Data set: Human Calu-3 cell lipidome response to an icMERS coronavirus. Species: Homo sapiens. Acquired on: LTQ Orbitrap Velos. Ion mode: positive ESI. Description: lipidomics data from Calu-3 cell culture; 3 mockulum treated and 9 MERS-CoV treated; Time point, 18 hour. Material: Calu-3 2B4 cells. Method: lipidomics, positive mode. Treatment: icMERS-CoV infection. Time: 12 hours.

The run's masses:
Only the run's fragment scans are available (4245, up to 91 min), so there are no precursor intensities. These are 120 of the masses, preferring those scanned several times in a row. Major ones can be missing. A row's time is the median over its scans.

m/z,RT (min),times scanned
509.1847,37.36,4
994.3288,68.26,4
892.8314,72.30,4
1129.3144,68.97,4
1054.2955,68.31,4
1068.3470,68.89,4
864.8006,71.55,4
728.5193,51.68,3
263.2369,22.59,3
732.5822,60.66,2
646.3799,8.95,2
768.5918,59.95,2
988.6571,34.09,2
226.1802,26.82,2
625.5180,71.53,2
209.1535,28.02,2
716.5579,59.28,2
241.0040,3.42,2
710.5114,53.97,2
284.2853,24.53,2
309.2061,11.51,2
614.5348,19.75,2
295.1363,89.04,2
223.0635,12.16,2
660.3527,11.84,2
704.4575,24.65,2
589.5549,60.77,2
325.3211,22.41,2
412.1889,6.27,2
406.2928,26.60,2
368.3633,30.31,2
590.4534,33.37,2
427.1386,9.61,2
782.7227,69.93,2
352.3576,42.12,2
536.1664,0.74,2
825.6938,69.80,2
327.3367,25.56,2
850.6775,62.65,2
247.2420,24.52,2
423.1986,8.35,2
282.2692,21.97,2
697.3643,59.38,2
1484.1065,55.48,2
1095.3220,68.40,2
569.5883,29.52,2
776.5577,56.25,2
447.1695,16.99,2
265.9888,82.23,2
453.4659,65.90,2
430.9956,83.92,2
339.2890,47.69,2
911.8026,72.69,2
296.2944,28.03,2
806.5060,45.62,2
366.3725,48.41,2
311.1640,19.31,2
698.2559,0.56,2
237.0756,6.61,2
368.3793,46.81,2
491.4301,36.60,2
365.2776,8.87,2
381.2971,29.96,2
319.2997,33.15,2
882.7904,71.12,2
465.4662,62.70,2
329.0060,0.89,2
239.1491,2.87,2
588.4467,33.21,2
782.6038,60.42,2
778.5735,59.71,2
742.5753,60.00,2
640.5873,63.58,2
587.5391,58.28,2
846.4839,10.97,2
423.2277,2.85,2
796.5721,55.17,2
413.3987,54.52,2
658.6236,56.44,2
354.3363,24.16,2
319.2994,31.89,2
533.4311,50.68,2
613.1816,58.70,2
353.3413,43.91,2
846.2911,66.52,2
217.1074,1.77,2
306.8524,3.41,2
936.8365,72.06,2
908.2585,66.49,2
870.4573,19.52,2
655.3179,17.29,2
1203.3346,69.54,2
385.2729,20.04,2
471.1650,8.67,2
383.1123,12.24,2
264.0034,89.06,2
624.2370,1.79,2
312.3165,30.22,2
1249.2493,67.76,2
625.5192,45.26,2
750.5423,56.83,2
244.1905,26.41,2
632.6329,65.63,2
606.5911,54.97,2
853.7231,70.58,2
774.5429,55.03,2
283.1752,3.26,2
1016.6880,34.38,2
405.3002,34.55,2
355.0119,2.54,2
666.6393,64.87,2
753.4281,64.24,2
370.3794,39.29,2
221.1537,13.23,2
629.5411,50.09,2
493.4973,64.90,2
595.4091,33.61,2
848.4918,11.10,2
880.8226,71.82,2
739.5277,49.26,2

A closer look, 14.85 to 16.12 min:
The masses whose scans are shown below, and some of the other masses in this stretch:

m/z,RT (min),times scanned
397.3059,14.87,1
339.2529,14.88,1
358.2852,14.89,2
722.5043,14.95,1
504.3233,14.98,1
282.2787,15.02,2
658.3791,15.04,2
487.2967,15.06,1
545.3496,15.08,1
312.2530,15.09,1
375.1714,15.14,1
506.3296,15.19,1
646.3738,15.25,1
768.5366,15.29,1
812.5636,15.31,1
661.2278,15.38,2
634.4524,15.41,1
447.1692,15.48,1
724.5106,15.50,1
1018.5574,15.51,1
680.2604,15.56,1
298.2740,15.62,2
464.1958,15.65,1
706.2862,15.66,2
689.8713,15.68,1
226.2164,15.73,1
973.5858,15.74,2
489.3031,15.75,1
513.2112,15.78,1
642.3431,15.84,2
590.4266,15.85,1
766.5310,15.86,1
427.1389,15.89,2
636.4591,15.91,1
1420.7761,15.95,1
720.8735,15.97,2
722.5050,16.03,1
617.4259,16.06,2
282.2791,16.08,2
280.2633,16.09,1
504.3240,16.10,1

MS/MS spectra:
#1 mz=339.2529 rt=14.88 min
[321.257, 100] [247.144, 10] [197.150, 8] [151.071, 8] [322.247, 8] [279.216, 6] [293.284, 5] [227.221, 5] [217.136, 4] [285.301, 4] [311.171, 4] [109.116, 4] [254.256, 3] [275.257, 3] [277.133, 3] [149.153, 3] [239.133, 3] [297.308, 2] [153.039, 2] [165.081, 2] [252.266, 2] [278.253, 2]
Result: Best ion formula, uncertain: C20H35O4+. Another ion of the same compound would help confirm this. Much of the strong signal is not assigned to this ion.

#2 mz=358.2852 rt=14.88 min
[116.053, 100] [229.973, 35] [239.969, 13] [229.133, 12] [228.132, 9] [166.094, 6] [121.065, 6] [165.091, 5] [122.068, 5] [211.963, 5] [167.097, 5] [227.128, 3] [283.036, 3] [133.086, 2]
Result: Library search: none. No formula scored well. Small ions: 121.065 C8H9O+.

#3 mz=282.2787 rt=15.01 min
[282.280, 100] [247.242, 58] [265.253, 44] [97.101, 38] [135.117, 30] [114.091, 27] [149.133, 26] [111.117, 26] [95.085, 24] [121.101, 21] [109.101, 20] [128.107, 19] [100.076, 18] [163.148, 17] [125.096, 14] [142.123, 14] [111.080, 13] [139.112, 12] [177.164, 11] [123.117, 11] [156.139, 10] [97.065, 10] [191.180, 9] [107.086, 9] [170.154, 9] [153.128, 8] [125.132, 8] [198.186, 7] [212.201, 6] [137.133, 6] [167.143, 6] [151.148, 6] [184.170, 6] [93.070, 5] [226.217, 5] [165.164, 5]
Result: FA 18:1 amide, C18H35NO, [M+H]+ (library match). Compound class: fatty acid amide.
Peak assignments:
- 93.070 = C7H9+
- 95.085 = C7H11+ (C11H25NO lost)
- 97.065 = C6H9O+ (C12H27N lost)
- 97.101 = C7H13+ (C11H23NO lost)
- 100.076 = C5H10NO+ (C13H26 lost)
- 107.086 = C8H11+
- 109.101 = C8H13+ (C10H23NO lost)
- 111.080 = C7H11O+ (C11H25N lost)
- 111.117 = C8H15+ (C10H21NO lost)
- 114.091 = C6H12NO+ (C12H24 lost)
- 121.101 = C9H13+
- 123.117 = C9H15+ (C9H21NO lost)
- 125.096 = C8H13O+ (C10H23N lost)
- 125.132 = C9H17+ (C9H19NO lost)
- 128.107 = C7H14NO+ (C11H22 lost)
- 135.117 = C10H15+
- 137.133 = C10H17+ (C8H19NO lost)
- 139.112 = C9H15O+ (C9H21N lost)
- 142.123 = C8H16NO+ (C10H20 lost)
- 149.133 = C11H17+
- 151.148 = C11H19+ (C7H17NO lost)
- 153.128 = C10H17O+ (C8H19N lost)
- 156.139 = C9H18NO+ (C9H18 lost)
- 165.164 = C12H21+ (C6H15NO lost)
- 167.143 = C11H19O+ (C7H17N lost)
- 170.154 = C10H20NO+ (C8H16 lost)
- 184.170 = C11H22NO+ (C7H14 lost)
- 198.186 = C12H24NO+ (C6H12 lost)
- 212.201 = C13H26NO+ (C5H10 lost)
- 226.217 = C14H28NO+ (C4H8 lost)
- 247.242 = C18H31+ (H2O + NH3 lost)
- 265.253 = C18H33O+ (NH3 lost)
- 282.280 = C18H36NO+ (precursor)

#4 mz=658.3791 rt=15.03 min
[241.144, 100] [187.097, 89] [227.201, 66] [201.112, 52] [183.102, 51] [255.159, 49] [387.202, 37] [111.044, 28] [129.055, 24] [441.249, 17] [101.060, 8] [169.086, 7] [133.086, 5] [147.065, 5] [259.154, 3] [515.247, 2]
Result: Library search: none. Candidate ion formulas, none certain: C33H56NO12+ 0.72. The first would be C33H52O12 as [M+NH4]+. If C33H56NO12+: peaks explained: 441.249 C23H37O8+, 387.202 C19H31O8+, 255.159 C14H23O4+, 241.144 C13H21O4+, 227.201 C14H27O2+, 201.112 C10H17O4+, 187.097 C9H15O4+, 183.102 C10H15O3+, 169.086 C9H13O3+, 147.065 C6H11O4+, 133.086 C6H13O3+, 129.055 C6H9O3+, 111.044 C6H7O2+, 101.060 C5H9O2+.

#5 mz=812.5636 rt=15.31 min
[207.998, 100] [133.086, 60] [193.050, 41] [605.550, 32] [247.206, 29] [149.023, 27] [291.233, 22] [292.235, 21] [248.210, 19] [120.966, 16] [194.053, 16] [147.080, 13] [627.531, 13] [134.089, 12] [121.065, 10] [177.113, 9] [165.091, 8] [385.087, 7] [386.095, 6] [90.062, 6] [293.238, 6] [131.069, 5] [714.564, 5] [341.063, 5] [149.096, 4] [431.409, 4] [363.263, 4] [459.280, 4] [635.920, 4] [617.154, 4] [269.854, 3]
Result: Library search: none. No formula scored well. Small ions: 165.091 C10H13O2+, 133.086 C6H13O3+, 121.065 C8H9O+. Possible markers: 133.086 (polyethylene glycol unit).

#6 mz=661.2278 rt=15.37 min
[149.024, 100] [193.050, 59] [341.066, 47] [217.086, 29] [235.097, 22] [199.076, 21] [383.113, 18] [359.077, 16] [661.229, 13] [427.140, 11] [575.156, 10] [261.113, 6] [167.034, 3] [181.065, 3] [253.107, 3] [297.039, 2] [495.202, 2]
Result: Best ion formula, uncertain: C36H37O12+. Estimated probability 0.72.
Peak assignments:
- 149.024 = C8H5O3+
- 193.050 = C10H9O4+
- 199.076 = C13H11O2+
- 217.086 = C13H13O3+
- 235.097 = C13H15O4+
- 261.113 = C15H17O4+
- 341.066 = C18H13O7+
- 359.077 = C18H15O8+
- 383.113 = C21H19O7+
- 427.140 = C23H23O8+
- 575.156 = C31H27O11+ (C5H10O lost)
- 661.229 = C36H37O12+ (precursor)
Chance of each structure for C36H36O12 [M+H]+:
- CC1(C)COC(=O)c2ccccc2C(=O)OCCOC(=O)c2ccccc2C(=O)OCC(C)(C)COC(=O)c2ccccc2C(=O)OC1 (in silico) 0.15
- not listed 0.85

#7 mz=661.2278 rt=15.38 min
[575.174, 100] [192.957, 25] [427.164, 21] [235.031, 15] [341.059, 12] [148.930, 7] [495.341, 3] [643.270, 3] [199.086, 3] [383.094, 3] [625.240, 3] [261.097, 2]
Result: Best ion formula, uncertain: C36H37O12+. This scan alone may not settle the call.

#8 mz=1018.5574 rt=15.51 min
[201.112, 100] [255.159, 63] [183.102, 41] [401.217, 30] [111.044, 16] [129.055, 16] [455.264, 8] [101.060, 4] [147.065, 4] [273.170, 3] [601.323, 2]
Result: Likely formula C50H80O20 ([M+NH4]+, ion C50H84NO20+). Estimated probability 0.86.
Peak assignments:
- 101.060 = C5H9O2+
- 111.044 = C6H7O2+
- 129.055 = C6H9O3+
- 183.102 = C10H15O3+
- 201.112 = C10H17O4+
- 255.159 = C14H23O4+
- 401.217 = C20H33O8+
- 455.264 = C24H39O8+
Chance of each structure for C50H80O20 [M+NH4]+:
- O=C1CCCCC(=O)OCCCCOC(=O)CCCCC(=O)OCCCCOC(=O)CCCCC(=O)OCCCCOC(=O)CCCCC(=O)OCCCCOC(=O)CCCCC(=O)OCCCCO1 0.13
- not listed 0.87

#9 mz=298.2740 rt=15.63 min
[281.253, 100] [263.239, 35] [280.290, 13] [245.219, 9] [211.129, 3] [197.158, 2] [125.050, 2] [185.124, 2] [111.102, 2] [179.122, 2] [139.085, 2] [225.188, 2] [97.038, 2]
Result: Composition C18H36NO2+; not identified further. This scan alone may not settle the call. Much of the strong signal is not assigned to this ion.

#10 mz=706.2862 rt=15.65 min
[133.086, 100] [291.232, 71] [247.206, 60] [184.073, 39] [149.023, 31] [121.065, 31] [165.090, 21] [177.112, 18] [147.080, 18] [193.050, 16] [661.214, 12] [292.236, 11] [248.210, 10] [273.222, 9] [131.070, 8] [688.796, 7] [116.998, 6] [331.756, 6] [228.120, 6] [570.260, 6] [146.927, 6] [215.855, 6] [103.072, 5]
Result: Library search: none. Candidate ion formulas, none certain: C26H48N3O19+ 0.19. Small ions: 133.086 C6H13O3+, 131.070 C6H11O3+, 121.065 C8H9O+. Possible markers: 133.086 (polyethylene glycol unit).

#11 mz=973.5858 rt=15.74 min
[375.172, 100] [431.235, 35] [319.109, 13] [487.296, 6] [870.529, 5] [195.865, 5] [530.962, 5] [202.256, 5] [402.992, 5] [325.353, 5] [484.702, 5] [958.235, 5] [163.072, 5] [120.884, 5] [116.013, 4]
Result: Best ion formula, uncertain: C58H87O8P2+. Estimated probability 0.83.
Peak assignments:
- 319.109 = C17H20O4P+
- 375.172 = C21H28O4P+

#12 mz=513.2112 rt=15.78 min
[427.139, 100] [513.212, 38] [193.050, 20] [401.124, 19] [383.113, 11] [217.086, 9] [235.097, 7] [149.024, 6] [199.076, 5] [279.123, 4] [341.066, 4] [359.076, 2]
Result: Best ion formula, uncertain: C28H33O9+. Estimated probability 0.56.
Peak assignments:
- 149.024 = C8H5O3+
- 193.050 = C10H9O4+
- 199.076 = C13H11O2+
- 217.086 = C13H13O3+
- 235.097 = C13H15O4+
- 279.123 = C15H19O5+
- 383.113 = C21H19O7+ (C7H14O2 lost)
- 401.124 = C21H21O8+ (C7H12O lost)
- 427.139 = C23H23O8+ (C5H10O lost)
- 513.212 = C28H33O9+ (precursor)

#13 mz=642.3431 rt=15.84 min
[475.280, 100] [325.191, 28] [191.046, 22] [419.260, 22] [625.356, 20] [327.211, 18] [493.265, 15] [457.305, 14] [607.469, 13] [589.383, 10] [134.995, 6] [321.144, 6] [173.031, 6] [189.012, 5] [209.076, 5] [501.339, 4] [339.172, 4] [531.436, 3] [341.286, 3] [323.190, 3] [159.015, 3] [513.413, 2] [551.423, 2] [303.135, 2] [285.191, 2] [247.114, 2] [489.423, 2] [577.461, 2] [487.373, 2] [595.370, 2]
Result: Composition C39H48NO7+; not identified further. This scan alone may not settle the call.

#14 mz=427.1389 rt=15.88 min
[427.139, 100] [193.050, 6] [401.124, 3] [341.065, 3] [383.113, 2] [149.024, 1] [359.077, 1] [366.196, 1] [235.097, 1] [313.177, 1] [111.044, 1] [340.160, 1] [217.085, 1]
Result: Best ion formula, uncertain: C23H23O8+. Estimated probability 0.80.
Peak assignments:
- 111.044 = C6H7O2+
- 149.024 = C8H5O3+
- 193.050 = C10H9O4+
- 217.085 = C13H13O3+
- 235.097 = C13H15O4+ (C10H8O4 lost)
- 341.065 = C18H13O7+ (C5H10O lost)
- 359.077 = C18H15O8+ (C5H8 lost)
- 383.113 = C21H19O7+ (C2H4O lost)
- 401.124 = C21H21O8+ (C2H2 lost)
- 427.139 = C23H23O8+ (precursor)

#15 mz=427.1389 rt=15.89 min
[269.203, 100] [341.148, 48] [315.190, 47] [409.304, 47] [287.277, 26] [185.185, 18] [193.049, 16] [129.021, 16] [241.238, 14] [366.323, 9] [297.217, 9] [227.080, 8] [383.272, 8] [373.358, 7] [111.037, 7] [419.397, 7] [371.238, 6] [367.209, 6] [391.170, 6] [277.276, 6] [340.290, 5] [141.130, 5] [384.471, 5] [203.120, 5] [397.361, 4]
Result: Best ion formula, uncertain: C23H23O8+. This scan alone may not settle the call.

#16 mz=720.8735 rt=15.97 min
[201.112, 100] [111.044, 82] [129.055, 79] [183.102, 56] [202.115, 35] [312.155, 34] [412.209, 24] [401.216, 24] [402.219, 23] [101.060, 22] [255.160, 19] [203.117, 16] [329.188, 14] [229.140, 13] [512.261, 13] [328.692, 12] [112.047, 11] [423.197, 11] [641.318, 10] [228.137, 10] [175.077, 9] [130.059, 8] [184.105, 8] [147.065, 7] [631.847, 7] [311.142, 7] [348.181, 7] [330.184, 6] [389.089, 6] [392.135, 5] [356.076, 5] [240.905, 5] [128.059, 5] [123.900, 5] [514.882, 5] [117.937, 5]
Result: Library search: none. No formula scored well. Small ions: 147.065 C6H11O4+, 129.055 C6H9O3+, 111.044 C6H7O2+, 101.060 C5H9O2+.

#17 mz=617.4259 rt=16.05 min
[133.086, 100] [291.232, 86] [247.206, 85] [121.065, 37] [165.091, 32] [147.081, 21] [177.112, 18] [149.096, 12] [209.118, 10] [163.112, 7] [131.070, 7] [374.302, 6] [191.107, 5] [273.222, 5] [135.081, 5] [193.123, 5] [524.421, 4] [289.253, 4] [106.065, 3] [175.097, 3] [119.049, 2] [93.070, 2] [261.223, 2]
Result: Level 2: Nonoxynol-9 | C33H60O10 | [M+H]+ | CCCCCCCCCc1ccc(OCCOCCOCCOCCOCCOCCOCCOCCOCCO)cc1. Class: Benzenoids > Phenol ethers.
Peak assignments:
- 121.065 = C8H9O+
- 133.086 = C6H13O3+ (*CCOCCOCCO)
- 147.081 = C10H11O+
- 149.096 = C10H13O+
- 165.091 = C10H13O2+
- 177.112 = C8H17O4+ (*CCOCCOCCOCCO)
- 247.206 = C17H27O+ (*CCOc1ccc(CCCCCCCCC)cc1)
- 273.222 = C19H29O+
- 291.232 = C19H31O2+ (*CCOCCOc1ccc(CCCCCCCCC)cc1)

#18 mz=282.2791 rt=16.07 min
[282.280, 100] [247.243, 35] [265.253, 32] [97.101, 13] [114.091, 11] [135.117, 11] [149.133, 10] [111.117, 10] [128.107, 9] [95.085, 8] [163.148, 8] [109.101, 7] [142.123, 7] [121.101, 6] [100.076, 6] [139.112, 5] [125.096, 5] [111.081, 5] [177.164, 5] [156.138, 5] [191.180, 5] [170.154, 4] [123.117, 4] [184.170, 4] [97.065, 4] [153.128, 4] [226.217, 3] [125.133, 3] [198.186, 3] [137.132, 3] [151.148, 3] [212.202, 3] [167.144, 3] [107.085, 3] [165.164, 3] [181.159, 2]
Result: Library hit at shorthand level: FA 18:1 amide | C18H35NO | [M+H]+. Class: fatty acid amide.
Peak assignments:
- 95.085 = C7H11+ (C11H25NO lost)
- 97.065 = C6H9O+ (C12H27N lost)
- 97.101 = C7H13+ (C11H23NO lost)
- 100.076 = C5H10NO+ (C13H26 lost)
- 107.085 = C8H11+
- 109.101 = C8H13+ (C10H23NO lost)
- 111.081 = C7H11O+ (C11H25N lost)
- 111.117 = C8H15+ (C10H21NO lost)
- 114.091 = C6H12NO+ (C12H24 lost)
- 121.101 = C9H13+
- 123.117 = C9H15+ (C9H21NO lost)
- 125.096 = C8H13O+ (C10H23N lost)
- 125.133 = C9H17+ (C9H19NO lost)
- 128.107 = C7H14NO+ (C11H22 lost)
- 135.117 = C10H15+
- 137.132 = C10H17+ (C8H19NO lost)
- 139.112 = C9H15O+ (C9H21N lost)
- 142.123 = C8H16NO+ (C10H20 lost)
- 149.133 = C11H17+
- 151.148 = C11H19+ (C7H17NO lost)
- 153.128 = C10H17O+ (C8H19N lost)
- 156.138 = C9H18NO+ (C9H18 lost)
- 165.164 = C12H21+ (C6H15NO lost)
- 167.144 = C11H19O+ (C7H17N lost)
- 170.154 = C10H20NO+ (C8H16 lost)
- 181.159 = C12H21O+ (C6H15N lost)
- 184.170 = C11H22NO+ (C7H14 lost)
- 198.186 = C12H24NO+ (C6H12 lost)
- 212.202 = C13H26NO+ (C5H10 lost)
- 226.217 = C14H28NO+ (C4H8 lost)
- 247.243 = C18H31+ (H2O + NH3 lost)
- 265.253 = C18H33O+ (NH3 lost)
- 282.280 = C18H36NO+ (precursor)

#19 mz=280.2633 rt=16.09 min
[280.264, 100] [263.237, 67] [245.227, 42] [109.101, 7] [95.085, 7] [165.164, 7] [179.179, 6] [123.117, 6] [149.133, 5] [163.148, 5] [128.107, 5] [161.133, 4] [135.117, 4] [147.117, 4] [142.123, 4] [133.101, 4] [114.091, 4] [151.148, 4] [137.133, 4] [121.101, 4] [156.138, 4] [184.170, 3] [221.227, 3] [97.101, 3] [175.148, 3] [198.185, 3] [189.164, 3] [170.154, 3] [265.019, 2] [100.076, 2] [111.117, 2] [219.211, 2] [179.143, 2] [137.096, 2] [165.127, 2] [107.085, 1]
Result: Composition C18H34NO+; not identified further. Estimated probability 1.00. Class: Fatty Acyls.
Peak assignments:
- 95.085 = C7H11+ (C11H23NO lost)
- 97.101 = C7H13+ (C11H21NO lost)
- 109.101 = C8H13+ (C10H21NO lost)
- 114.091 = C6H12NO+ (C12H22 lost)
- 121.101 = C9H13+ (C9H21NO lost)
- 123.117 = C9H15+ (C9H19NO lost)
- 128.107 = C7H14NO+ (C11H20 lost)
- 133.101 = C10H13+
- 135.117 = C10H15+ (C8H19NO lost)
- 137.133 = C10H17+ (C8H17NO lost)
- 142.123 = C8H16NO+ (C10H18 lost)
- 147.117 = C11H15+
- 149.133 = C11H17+ (C7H17NO lost)
- 151.148 = C11H19+ (C7H15NO lost)
- 156.138 = C9H18NO+ (C9H16 lost)
- 163.148 = C12H19+ (C6H15NO lost)
- 165.164 = C12H21+ (C6H13NO lost)
- 179.179 = C13H23+ (C5H11NO lost)
- 184.170 = C11H22NO+ (C7H12 lost)
- 198.185 = C12H24NO+ (C6H10 lost)
- 221.227 = C16H29+ (C2H5NO lost)
- 245.227 = C18H29+ (H2O + NH3 lost)
- 263.237 = C18H31O+ (NH3 lost)
- 280.264 = C18H34NO+ (precursor)

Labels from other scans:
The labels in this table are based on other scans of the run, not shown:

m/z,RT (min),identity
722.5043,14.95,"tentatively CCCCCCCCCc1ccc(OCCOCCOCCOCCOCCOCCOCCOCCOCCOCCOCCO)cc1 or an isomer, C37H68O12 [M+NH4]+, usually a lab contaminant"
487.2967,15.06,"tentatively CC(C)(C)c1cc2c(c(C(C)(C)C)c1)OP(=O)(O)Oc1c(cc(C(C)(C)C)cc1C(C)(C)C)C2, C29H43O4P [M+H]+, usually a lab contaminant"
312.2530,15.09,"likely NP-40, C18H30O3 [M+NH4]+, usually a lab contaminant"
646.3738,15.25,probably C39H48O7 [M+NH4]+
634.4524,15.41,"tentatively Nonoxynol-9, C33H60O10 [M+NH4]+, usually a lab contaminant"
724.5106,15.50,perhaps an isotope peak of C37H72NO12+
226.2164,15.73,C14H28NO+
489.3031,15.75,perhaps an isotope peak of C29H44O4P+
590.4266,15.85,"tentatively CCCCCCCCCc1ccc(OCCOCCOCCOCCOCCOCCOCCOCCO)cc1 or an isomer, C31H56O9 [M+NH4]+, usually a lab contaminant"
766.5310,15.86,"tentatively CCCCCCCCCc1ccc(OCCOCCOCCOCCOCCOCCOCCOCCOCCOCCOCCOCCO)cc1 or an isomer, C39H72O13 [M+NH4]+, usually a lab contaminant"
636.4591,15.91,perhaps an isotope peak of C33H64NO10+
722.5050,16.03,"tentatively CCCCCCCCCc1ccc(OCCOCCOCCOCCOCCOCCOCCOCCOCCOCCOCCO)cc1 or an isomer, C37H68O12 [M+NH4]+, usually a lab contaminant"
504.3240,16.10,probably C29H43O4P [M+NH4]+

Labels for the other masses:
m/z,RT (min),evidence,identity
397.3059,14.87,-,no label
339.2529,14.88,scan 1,tentatively C20H35O4+ (the spectrum may be mixed)
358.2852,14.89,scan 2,no label
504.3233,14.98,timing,"probably [M+NH4]+ of the molecule that gives 487.2967 (C29H43O4P), usually a lab contaminant"
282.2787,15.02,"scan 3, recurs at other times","putatively FA 18:1 amide, C18H35NO [M+H]+, usually a lab contaminant (perhaps background, or a peak's tail)"
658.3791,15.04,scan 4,no label
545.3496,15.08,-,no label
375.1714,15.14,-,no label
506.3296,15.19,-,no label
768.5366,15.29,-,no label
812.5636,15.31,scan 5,no label
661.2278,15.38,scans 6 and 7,tentatively C36H37O12+
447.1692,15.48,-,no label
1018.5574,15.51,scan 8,probably C50H80O20 [M+NH4]+
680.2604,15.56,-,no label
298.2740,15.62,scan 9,probably C18H36NO2+ (the spectrum may be mixed)
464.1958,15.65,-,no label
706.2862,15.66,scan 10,no label
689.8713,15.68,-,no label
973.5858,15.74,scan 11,tentatively C58H87O8P2+
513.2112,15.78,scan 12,tentatively C28H33O9+
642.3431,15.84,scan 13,probably C39H48NO7+
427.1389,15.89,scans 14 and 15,tentatively C23H23O8+
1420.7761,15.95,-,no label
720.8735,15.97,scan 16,no label
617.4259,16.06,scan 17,"putatively Nonoxynol-9, C33H60O10 [M+H]+, usually a lab contaminant"
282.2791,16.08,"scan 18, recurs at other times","putatively FA 18:1 amide, C18H35NO [M+H]+, usually a lab contaminant (perhaps background, or a peak's tail)"
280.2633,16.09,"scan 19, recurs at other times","C18H34NO+ (perhaps background, or a peak's tail)"

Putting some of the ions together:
- At 15.06 min, 2 masses probably come from one molecule, tentatively CC(C)(C)c1cc2c(c(C(C)(C)C)c1)OP(=O)(O)Oc1c(cc(C(C)(C)C)cc1C(C)(C)C)C2 (C29H43O4P), usually a lab contaminant: 487.2967 [M+H]+ and 504.3233 [M+NH4]+.